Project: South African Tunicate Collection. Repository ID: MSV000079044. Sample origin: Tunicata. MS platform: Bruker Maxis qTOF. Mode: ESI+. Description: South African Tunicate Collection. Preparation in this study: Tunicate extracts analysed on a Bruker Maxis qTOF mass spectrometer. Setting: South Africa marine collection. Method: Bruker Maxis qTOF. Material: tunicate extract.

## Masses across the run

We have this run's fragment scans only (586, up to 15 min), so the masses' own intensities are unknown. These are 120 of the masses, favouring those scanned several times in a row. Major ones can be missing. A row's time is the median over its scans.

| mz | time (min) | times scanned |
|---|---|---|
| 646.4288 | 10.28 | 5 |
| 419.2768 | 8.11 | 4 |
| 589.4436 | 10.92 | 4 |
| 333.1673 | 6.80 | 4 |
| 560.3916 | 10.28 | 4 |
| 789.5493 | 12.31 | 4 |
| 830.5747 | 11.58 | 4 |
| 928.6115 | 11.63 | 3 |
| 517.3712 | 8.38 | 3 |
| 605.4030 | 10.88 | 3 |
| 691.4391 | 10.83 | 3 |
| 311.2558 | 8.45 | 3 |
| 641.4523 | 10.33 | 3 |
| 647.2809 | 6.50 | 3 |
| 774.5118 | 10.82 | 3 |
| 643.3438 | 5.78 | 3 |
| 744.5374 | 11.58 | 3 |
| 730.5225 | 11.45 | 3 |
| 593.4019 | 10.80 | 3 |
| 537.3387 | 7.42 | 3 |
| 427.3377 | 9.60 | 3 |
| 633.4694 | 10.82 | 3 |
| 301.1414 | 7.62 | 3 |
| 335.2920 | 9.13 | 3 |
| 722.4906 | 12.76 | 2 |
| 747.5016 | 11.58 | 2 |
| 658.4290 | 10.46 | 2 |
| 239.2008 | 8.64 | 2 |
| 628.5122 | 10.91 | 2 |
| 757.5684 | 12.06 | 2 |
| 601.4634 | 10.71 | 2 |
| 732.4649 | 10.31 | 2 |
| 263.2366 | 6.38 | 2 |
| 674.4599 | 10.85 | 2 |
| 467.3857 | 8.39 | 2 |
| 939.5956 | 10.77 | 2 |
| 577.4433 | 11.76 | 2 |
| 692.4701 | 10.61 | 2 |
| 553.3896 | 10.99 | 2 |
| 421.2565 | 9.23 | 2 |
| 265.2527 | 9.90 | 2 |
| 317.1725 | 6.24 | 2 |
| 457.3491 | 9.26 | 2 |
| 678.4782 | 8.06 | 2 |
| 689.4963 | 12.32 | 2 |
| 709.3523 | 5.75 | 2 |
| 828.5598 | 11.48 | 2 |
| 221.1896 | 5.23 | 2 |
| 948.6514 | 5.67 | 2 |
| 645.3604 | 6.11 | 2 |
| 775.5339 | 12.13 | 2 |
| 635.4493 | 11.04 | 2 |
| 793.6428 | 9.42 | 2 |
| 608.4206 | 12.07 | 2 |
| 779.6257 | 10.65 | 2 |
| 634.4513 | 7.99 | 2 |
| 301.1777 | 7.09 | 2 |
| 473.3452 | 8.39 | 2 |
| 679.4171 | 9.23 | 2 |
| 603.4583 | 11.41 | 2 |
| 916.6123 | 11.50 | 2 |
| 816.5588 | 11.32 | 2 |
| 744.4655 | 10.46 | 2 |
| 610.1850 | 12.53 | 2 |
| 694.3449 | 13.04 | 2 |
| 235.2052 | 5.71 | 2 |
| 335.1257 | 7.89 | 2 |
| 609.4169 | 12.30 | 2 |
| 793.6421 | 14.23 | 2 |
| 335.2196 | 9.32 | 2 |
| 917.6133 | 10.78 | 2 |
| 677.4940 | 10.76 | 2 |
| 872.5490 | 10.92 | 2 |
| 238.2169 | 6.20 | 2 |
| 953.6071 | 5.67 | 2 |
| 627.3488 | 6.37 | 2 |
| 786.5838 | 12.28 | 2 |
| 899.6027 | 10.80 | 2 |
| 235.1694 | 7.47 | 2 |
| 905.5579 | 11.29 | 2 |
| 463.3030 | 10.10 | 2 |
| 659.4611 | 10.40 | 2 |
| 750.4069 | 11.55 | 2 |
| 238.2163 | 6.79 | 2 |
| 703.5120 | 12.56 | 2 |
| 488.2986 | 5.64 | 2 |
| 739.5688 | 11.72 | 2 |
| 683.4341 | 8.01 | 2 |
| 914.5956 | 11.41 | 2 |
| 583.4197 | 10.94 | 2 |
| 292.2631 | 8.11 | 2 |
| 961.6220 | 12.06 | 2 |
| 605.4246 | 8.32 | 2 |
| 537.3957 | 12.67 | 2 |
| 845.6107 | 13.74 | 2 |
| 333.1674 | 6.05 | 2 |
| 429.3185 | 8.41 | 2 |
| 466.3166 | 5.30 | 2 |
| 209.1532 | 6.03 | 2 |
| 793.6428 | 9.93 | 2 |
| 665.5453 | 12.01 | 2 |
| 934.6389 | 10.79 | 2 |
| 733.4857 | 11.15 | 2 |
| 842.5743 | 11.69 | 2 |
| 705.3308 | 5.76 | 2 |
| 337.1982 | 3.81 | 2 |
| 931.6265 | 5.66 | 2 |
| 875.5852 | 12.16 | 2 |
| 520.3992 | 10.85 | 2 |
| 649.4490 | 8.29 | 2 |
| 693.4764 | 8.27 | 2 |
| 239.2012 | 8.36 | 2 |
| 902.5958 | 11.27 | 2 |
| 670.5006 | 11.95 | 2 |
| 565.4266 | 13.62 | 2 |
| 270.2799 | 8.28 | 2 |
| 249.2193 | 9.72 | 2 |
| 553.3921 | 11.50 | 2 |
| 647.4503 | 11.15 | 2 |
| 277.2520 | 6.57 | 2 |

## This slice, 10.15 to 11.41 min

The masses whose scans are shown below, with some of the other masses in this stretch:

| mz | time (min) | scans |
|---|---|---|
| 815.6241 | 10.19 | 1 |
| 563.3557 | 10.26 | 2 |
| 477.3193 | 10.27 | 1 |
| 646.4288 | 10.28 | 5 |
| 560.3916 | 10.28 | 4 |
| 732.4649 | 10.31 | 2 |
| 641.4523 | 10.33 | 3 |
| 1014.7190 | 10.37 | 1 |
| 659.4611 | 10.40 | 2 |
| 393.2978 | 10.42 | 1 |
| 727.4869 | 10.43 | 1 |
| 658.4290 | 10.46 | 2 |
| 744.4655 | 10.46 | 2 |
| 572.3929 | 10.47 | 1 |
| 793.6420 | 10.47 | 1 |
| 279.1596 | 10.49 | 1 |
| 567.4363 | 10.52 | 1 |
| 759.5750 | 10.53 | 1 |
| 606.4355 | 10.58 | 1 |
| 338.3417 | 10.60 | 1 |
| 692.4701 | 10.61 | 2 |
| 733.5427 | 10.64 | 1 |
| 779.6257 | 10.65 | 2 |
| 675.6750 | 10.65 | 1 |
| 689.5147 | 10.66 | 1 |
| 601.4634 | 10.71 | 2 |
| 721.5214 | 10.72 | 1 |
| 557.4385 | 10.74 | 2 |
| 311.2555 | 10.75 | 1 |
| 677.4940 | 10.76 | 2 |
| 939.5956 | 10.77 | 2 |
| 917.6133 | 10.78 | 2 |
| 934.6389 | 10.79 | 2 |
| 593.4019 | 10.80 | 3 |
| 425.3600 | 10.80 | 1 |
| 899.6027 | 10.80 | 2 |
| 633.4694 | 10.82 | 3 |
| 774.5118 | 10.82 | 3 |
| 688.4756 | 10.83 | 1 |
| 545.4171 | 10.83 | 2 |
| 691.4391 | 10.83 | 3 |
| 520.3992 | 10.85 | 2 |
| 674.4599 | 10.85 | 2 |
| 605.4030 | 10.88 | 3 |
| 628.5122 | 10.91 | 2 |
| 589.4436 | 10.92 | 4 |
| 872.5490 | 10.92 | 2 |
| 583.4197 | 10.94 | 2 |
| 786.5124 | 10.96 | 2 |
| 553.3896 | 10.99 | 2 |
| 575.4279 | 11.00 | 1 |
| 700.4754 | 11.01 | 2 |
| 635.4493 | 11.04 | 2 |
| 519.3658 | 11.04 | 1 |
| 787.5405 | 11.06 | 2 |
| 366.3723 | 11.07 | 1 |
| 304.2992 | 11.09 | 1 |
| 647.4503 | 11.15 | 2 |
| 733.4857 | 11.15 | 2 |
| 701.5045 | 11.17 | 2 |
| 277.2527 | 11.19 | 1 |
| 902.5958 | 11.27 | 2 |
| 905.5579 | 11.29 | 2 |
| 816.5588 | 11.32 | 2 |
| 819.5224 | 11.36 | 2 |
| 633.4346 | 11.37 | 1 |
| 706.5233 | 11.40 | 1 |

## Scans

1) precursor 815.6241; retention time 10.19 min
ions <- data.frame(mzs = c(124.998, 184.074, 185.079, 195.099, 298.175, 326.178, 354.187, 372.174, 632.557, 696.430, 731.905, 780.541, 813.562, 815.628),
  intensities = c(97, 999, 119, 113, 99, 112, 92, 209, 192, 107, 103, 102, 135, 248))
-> Ion C45H88N2O8P+, likely [M+NH4]+ of C45H84NO8P; structure open. Confidence 0.75. Class: Glycerophospholipids.
Fragment ions: m/z 124.998 C4HN2O3+; m/z 184.074 C5H15NO4P+; m/z 195.099 C6H15N2O5+; m/z 815.628 precursor

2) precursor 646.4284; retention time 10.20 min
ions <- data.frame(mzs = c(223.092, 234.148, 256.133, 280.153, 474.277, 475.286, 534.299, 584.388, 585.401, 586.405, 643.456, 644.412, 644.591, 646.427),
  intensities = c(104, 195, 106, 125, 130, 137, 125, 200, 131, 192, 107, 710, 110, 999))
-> Best ion formula, uncertain: C35H61NNaO8+. A better scan would help confirm this.

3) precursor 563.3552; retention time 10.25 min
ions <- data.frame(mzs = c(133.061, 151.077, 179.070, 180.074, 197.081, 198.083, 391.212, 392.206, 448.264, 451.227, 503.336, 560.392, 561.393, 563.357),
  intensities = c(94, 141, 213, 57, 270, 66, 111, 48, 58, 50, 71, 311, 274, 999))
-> Best ion formula, uncertain: C30H52NaO8+.

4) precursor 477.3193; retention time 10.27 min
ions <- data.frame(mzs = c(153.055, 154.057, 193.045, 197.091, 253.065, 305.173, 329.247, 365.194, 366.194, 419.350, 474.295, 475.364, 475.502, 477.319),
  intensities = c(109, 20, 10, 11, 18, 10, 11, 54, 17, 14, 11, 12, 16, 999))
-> Ion C26H46NaO6+, likely [M+Na]+ of C26H46O6; structure open. A better scan would help confirm this. Confidence 0.80.
Fragment ions: m/z 153.055 C8H9O3+; m/z 305.173 C16H26NaO4+; m/z 329.247 C20H34NaO2+; m/z 365.194 C18H30NaO6+; m/z 477.319 precursor

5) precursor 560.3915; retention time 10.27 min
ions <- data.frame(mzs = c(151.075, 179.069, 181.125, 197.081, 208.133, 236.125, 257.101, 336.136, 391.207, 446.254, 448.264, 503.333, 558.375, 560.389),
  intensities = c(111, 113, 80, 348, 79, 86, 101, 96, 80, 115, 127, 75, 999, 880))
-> Best ion formula, uncertain: C31H55NNaO6+. A better scan would help confirm this.

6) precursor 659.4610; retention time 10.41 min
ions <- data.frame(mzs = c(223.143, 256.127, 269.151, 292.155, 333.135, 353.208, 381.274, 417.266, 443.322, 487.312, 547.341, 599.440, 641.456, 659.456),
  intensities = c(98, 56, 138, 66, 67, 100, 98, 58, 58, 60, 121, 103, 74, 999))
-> Ion C36H64N2NaO7+, likely [M+Na]+ of C36H64N2O7; structure open. A better scan would help confirm this. Confidence 0.85.
Fragment ions: m/z 292.155 C16H22NO4+; m/z 417.266 C25H37O5+; m/z 487.312 C26H44N2NaO5+; m/z 547.341 C28H48N2NaO7+; m/z 599.440 C34H60N2NaO5+ (C2H4O2 lost); m/z 641.456 C36H62N2NaO6+ (H2O lost); m/z 659.456 precursor

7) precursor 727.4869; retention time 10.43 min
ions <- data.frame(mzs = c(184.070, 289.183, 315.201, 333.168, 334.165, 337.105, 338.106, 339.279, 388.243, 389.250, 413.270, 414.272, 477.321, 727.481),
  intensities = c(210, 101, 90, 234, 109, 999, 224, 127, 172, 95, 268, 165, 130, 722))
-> Unassigned.

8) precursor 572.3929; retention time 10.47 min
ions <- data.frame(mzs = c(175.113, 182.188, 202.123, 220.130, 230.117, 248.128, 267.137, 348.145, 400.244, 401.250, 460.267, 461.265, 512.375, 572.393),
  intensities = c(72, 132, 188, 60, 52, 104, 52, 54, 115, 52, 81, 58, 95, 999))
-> Precursor loses C2H4O2 to 512.375.

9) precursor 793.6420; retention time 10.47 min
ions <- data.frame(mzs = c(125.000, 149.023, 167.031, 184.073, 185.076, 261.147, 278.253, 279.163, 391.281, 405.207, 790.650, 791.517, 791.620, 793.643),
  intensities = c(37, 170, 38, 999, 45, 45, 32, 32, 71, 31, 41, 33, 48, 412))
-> Ion C43H90N2O8P+, likely [M+NH4]+ of C43H86NO8P; structure open. Confidence 0.84. Class: Glycerophospholipids.
Fragment ions: m/z 149.023 C8H5O3+; m/z 184.073 C5H15NO4P+; m/z 793.643 precursor

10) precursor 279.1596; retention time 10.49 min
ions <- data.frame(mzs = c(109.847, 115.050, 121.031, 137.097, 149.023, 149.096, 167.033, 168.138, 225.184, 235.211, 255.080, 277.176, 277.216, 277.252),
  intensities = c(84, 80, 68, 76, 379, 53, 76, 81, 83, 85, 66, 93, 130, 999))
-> Ion C16H23O4+, likely [M+H]+ of C16H22O4; structure open. Much of the strong signal is not assigned to this ion.

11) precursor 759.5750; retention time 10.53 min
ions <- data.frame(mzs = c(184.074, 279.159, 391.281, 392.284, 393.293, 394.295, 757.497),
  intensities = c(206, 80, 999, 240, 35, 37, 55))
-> Best ion formula, uncertain: C44H80NaO8+. Confidence 0.78.
Fragment ions: m/z 391.281 C22H40NaO4+

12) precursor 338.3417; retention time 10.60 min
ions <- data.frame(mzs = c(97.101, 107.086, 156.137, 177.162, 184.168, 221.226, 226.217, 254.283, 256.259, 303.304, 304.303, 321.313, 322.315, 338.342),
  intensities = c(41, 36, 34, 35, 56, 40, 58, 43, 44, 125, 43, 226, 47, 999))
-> Probably FA 22:1 amide, C22H43NO, as [M+H]+. Confidence 0.89.
Fragment ions: m/z 97.101 C7H13+; m/z 107.086 C8H11+; m/z 221.226 C16H29+; m/z 226.217 C14H28NO+; m/z 254.283 C17H36N+ (C5H8O lost); m/z 303.304 C22H39+ (H2O + NH3 lost); m/z 321.313 C22H41O+ (NH3 lost); m/z 338.342 precursor

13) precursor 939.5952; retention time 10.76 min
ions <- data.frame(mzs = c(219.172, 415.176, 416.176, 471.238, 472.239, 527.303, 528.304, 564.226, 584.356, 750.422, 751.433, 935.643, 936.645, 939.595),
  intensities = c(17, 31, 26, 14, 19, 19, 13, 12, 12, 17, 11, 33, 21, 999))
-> Ion C56H84NaO10+, likely [M+Na]+ of C56H84O10; structure open. Confidence 0.81.
Possible structures for C56H84O10 [M+Na]+ (probability): CC(C)(C)c1cc(CCC(=O)OCC(CO)(COC(=O)CCc2cc(C(C)(C)C)c(O)c(C(C)(C)C)c2)COC(=O)CCc2cc(C(C)(C)C)c(O)c(C(C)(C)C)c2)cc(C(C)(C)C)c1O (43%); COCC(COC(=O)CCc1cc(C(C)C)c(O)c(C(C)(C)C)c1)(COC(=O)CCc1cc(C(C)(C)C)c(O)c(C(C)(C)C)c1)COC(=O)CCc1cc(C(C)(C)C)c(O)c(C(C)(C)C)c1 (8%); none of these (49%)
Fragment ions: m/z 219.172 C13H24NaO+; m/z 939.595 precursor

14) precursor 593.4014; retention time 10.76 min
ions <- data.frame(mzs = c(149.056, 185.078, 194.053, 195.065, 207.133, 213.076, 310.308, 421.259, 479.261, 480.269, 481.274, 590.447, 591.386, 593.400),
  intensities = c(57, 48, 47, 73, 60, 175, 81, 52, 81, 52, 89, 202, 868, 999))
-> Best ion formula, uncertain: C32H58NaO8+.

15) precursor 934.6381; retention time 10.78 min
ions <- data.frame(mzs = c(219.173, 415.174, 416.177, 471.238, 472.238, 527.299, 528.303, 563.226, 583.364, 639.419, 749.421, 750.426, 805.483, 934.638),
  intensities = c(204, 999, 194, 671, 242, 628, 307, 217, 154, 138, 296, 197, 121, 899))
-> Elutes with scan 13, and together they fit one molecule, C56H84O10, as [M+Na]+ there and [M+NH4]+ here. [M+NH4]+ of C56H84O10; a weak lead is CC(C)(C)c1cc(CCC(=O)OCC(CO)(COC(=O)CCc2cc(C(C)(C)C)c(O)c(C(C)(C)C)c2)COC(=O)CCc2cc(C(C)(C)C)c(O)c(C(C)(C)C)c2)cc(C(C)(C)C)c1O or something close to it. This ion alone may not settle the call. Confidence 0.51.
Fragment ions: m/z 415.174 C23H27O7+; m/z 471.238 C27H35O7+; m/z 527.299 C31H43O7+; m/z 583.364 C35H51O7+; m/z 750.426 C43H60NO10+; m/z 934.638 precursor

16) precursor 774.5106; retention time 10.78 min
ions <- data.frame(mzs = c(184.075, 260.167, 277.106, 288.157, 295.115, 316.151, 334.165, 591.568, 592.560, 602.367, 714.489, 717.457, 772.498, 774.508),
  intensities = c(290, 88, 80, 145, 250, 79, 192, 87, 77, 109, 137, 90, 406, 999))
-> Lipid: PC 36:8 (C44H72NO8P, [M+H]+). Only the total of carbons and double bonds is known.
Fragment ions: m/z 260.167 C16H22NO2+; m/z 288.157 C10H27NO6P+; m/z 295.115 C22H15O+; m/z 316.151 C11H27NO7P+; m/z 714.489 C42H69NO6P+ (C2H4O2 lost); m/z 774.508 precursor

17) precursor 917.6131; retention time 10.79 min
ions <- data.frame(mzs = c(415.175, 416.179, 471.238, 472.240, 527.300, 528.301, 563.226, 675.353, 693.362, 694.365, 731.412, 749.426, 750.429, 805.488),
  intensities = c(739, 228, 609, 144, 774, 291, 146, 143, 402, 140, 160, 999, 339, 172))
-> Elutes with scan 15, and together they fit one molecule, C56H84O10, as [M+NH4]+ there and [M+H]+ here. [M+H]+ of C56H84O10; best candidate, uncertain: CC(C)(C)c1cc(CCC(=O)OCC(CO)(COC(=O)CCc2cc(C(C)(C)C)c(O)c(C(C)(C)C)c2)COC(=O)CCc2cc(C(C)(C)C)c(O)c(C(C)(C)C)c2)cc(C(C)(C)C)c1O. Confidence 0.66.
Possible structures for C56H84O10 [M+H]+ (probability): CC(C)(C)c1cc(CCC(=O)OCC(CO)(COC(=O)CCc2cc(C(C)(C)C)c(O)c(C(C)(C)C)c2)COC(=O)CCc2cc(C(C)(C)C)c(O)c(C(C)(C)C)c2)cc(C(C)(C)C)c1O (66%); none of these (34%)
Fragment ions: m/z 415.175 C23H27O7+; m/z 471.238 C27H35O7+; m/z 527.300 C31H43O7+; m/z 563.226 C32H35O9+; m/z 675.353 C40H51O9+; m/z 693.362 C40H53O10+; m/z 731.412 C44H59O9+; m/z 749.426 C44H61O10+; m/z 805.488 C48H69O10+

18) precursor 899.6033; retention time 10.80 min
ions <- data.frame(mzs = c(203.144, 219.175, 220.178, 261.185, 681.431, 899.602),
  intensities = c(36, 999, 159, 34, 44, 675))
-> Best ion formula, uncertain: C56H83O9+. Confidence 0.67.
Possible structures for C56H84O10 [M+H-H2O]+ (probability): CC(C)(C)c1cc(CCC(=O)OCC(CO)(COC(=O)CCc2cc(C(C)(C)C)c(O)c(C(C)(C)C)c2)COC(=O)CCc2cc(C(C)(C)C)c(O)c(C(C)(C)C)c2)cc(C(C)(C)C)c1O (32%); none of these (68%)
Fragment ions: m/z 219.175 C15H23O+; m/z 899.602 precursor

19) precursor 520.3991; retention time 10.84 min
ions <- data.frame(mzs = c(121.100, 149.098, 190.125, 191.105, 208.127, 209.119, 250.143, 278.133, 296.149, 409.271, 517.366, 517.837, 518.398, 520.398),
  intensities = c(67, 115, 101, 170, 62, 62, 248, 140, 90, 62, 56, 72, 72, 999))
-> Best ion formula, uncertain: C31H54NO5+. A better scan would help confirm this.

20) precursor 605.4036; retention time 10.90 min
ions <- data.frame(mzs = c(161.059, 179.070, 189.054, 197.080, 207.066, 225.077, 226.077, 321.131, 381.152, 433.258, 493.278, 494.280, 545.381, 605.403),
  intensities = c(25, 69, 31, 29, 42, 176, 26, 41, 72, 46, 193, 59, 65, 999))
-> Ion C33H58NaO8+, likely [M+Na]+ of C33H58O8; structure open. Confidence 0.78.
Fragment ions: m/z 161.059 C10H9O2+; m/z 179.070 C10H11O3+; m/z 207.066 C11H11O4+; m/z 225.077 C11H13O5+; m/z 321.131 C15H22NaO6+; m/z 381.152 C17H26NaO8+; m/z 433.258 C23H38NaO6+; m/z 493.278 C25H42NaO8+; m/z 545.381 C31H54NaO6+ (C2H4O2 lost); m/z 605.403 precursor

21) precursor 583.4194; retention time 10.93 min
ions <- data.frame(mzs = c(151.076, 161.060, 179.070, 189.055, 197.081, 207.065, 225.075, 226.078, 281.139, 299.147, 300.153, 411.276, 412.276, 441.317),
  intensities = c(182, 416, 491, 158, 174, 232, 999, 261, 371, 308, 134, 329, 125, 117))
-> Appears at about the same time as scan 20, and the two masses fit one molecule, C33H58O8, as [M+Na]+ there and [M+H]+ here. The ion is then C33H59O8+.
Fragment ions: m/z 151.076 C9H11O2+; m/z 161.060 C10H9O2+; m/z 179.070 C10H11O3+; m/z 189.055 C11H9O3+; m/z 197.081 C10H13O4+; m/z 207.065 C11H11O4+; m/z 225.075 C11H13O5+; m/z 281.139 C15H21O5+; m/z 299.147 C15H23O6+; m/z 411.276 C23H39O6+

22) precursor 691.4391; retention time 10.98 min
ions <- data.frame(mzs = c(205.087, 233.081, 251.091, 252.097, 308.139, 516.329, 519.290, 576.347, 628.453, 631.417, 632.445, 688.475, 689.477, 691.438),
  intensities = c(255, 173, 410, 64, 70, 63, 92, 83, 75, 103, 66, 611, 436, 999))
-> Best ion formula, uncertain: C37H64NaO10+. A better scan would help confirm this. Confidence 0.55.
Fragment ions: m/z 205.087 C12H13O3+; m/z 233.081 C13H13O4+; m/z 519.290 C27H44NaO8+; m/z 631.417 C35H60NaO8+ (C2H4O2 lost); m/z 691.438 precursor

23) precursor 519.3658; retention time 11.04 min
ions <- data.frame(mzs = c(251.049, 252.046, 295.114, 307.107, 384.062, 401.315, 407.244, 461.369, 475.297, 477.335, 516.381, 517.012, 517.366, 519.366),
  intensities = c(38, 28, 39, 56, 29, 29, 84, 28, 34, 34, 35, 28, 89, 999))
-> Best ion formula, uncertain: C29H52NaO6+. This ion alone may not settle the call.

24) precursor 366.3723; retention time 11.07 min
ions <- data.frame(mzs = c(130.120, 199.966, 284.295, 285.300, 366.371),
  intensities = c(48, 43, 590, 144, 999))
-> [M+H]+ of C24H47NO; a weak lead is N-cyclohexyloctadecanamide, CCCCCCCCCCCCCCCCCC(=O)NC1CCCCC1 or something close to it. Confidence 0.66.
Fragment ions: m/z 284.295 C18H38NO+ (C6H10 lost); m/z 366.371 precursor

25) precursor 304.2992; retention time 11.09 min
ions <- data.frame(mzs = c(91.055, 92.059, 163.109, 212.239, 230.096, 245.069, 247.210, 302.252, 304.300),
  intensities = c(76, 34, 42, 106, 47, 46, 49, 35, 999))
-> Ion formula C21H38N+; adduct and structure open.

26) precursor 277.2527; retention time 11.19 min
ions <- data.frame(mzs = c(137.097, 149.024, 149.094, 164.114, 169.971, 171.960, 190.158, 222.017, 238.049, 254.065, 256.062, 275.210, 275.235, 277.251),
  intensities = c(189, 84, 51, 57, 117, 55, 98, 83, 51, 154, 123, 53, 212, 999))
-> Best ion formula, uncertain: C19H33O+.

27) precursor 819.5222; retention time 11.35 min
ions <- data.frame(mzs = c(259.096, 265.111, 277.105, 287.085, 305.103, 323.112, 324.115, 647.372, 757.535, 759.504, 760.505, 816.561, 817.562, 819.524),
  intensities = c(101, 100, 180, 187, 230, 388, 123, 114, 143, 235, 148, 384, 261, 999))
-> Ion C44H76NaO12+, likely [M+Na]+ of C44H76O12; structure open. Confidence 0.76.
Fragment ions: m/z 277.105 C13H18NaO5+; m/z 759.504 C42H72NaO10+ (C2H4O2 lost); m/z 819.524 precursor

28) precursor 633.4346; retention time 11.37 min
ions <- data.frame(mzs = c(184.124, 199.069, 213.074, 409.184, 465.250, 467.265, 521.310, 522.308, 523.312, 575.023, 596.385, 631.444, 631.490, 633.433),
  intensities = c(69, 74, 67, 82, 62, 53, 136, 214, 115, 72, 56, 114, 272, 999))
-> Best ion formula, uncertain: C35H62NaO8+. A better scan would help confirm this.

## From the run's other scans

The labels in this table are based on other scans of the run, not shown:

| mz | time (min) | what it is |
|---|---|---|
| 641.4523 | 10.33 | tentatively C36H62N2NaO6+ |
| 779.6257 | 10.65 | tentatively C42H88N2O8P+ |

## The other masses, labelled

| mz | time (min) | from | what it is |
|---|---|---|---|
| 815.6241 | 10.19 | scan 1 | probably C45H84NO8P [M+NH4]+ |
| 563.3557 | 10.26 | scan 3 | tentatively C30H52NaO8+ |
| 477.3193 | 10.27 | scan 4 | probably C26H46O6 [M+Na]+ |
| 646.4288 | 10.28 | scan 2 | tentatively C35H61NNaO8+ |
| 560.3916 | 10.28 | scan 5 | tentatively C31H55NNaO6+ |
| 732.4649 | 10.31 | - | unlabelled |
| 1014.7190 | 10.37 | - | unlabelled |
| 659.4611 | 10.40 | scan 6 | probably C36H64N2O7 [M+Na]+ |
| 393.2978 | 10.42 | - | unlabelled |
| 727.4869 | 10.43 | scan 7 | unlabelled |
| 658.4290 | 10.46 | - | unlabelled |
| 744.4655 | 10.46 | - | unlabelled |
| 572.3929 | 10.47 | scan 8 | unlabelled |
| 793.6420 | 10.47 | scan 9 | probably C43H86NO8P [M+NH4]+ |
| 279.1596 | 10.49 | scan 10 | probably C16H22O4 [M+H]+ (the spectrum may be mixed) |
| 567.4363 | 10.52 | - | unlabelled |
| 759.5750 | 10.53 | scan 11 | tentatively C44H80NaO8+ |
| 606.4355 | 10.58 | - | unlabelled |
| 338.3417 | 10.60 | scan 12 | likely FA 22:1 amide, C22H43NO [M+H]+, usually a lab contaminant |
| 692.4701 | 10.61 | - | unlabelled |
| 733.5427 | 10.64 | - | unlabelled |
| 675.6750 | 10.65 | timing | probably [2M+H]+ of the molecule that gives 338.3417 (likely FA 22:1 amide), usually a lab contaminant |
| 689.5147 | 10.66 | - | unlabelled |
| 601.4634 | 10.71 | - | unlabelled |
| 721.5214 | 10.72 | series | likely an ethoxylated polymer, one of a series with steps of C2H4O |
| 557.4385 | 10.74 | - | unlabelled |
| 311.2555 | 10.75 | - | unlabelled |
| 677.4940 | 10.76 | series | likely an ethoxylated polymer, one of a series with steps of C2H4O |
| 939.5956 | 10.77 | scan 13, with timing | probably [M+Na]+ of the molecule that gives 917.6133 (C56H84O10), usually a lab contaminant |
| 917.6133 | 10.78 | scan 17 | tentatively CC(C)(C)c1cc(CCC(=O)OCC(CO)(COC(=O)CCc2cc(C(C)(C)C)c(O)c(C(C)(C)C)c2)COC(=O)CCc2cc(C(C)(C)C)c(O)c(C(C)(C)C)c2)cc(C(C)(C)C)c1O, C56H84O10 [M+H]+, usually a lab contaminant |
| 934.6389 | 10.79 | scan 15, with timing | probably [M+NH4]+ of the molecule that gives 917.6133 (C56H84O10), usually a lab contaminant |
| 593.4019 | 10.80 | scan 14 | tentatively C32H58NaO8+ |
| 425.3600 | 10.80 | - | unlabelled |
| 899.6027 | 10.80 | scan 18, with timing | probably [M+H-H2O]+ of the molecule that gives 917.6133 (C56H84O10), usually a lab contaminant |
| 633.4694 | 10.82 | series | likely an ethoxylated polymer, one of a series with steps of C2H4O |
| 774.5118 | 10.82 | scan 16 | PC 36:8, C44H72NO8P [M+H]+ |
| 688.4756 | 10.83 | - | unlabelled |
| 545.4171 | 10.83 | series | likely an ethoxylated polymer, one of a series with steps of C2H4O |
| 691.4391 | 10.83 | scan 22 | tentatively C37H64NaO10+ |
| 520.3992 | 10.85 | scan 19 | tentatively C31H54NO5+ |
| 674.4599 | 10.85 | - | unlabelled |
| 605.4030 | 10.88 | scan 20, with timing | probably [M+Na]+ of the molecule that gives 583.4197 (C33H58O8) |
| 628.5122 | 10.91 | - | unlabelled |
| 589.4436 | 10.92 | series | likely an ethoxylated polymer, one of a series with steps of C2H4O |
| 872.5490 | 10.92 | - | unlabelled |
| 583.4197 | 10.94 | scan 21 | probably C33H58O8 [M+H]+ |
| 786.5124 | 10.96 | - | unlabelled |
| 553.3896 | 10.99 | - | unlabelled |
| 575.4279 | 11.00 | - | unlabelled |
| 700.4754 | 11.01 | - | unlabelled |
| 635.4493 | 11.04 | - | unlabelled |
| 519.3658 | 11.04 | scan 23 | tentatively C29H52NaO6+ |
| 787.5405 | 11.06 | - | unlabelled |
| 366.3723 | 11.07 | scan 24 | tentatively N-cyclohexyloctadecanamide or an isomer, C24H47NO [M+H]+, usually a lab contaminant |
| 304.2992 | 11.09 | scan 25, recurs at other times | probably C21H38N+ (perhaps background, or a peak's tail) |
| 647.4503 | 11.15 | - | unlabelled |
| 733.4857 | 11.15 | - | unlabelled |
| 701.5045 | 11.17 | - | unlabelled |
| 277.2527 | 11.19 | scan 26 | tentatively C19H33O+ |
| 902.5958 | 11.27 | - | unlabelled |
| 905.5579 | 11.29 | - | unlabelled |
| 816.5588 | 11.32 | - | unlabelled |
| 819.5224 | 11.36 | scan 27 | probably C44H76O12 [M+Na]+ |
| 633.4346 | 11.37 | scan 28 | tentatively C35H62NaO8+ |
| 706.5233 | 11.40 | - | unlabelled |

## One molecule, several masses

- At 10.60 min, 2 masses probably come from one molecule, likely FA 22:1 amide (C22H43NO), usually a lab contaminant: 338.3417 [M+H]+ and 675.6750 [2M+H]+.
- At 10.78 min, 4 masses probably come from one molecule, tentatively CC(C)(C)c1cc(CCC(=O)OCC(CO)(COC(=O)CCc2cc(C(C)(C)C)c(O)c(C(C)(C)C)c2)COC(=O)CCc2cc(C(C)(C)C)c(O)c(C(C)(C)C)c2)cc(C(C)(C)C)c1O (C56H84O10), usually a lab contaminant: 917.6133 [M+H]+, 939.5956 [M+Na]+, 934.6389 [M+NH4]+ and 899.6027 [M+H-H2O]+.
- At 10.94 min, 2 masses probably come from one molecule, C33H58O8: 583.4197 [M+H]+ and 605.4030 [M+Na]+.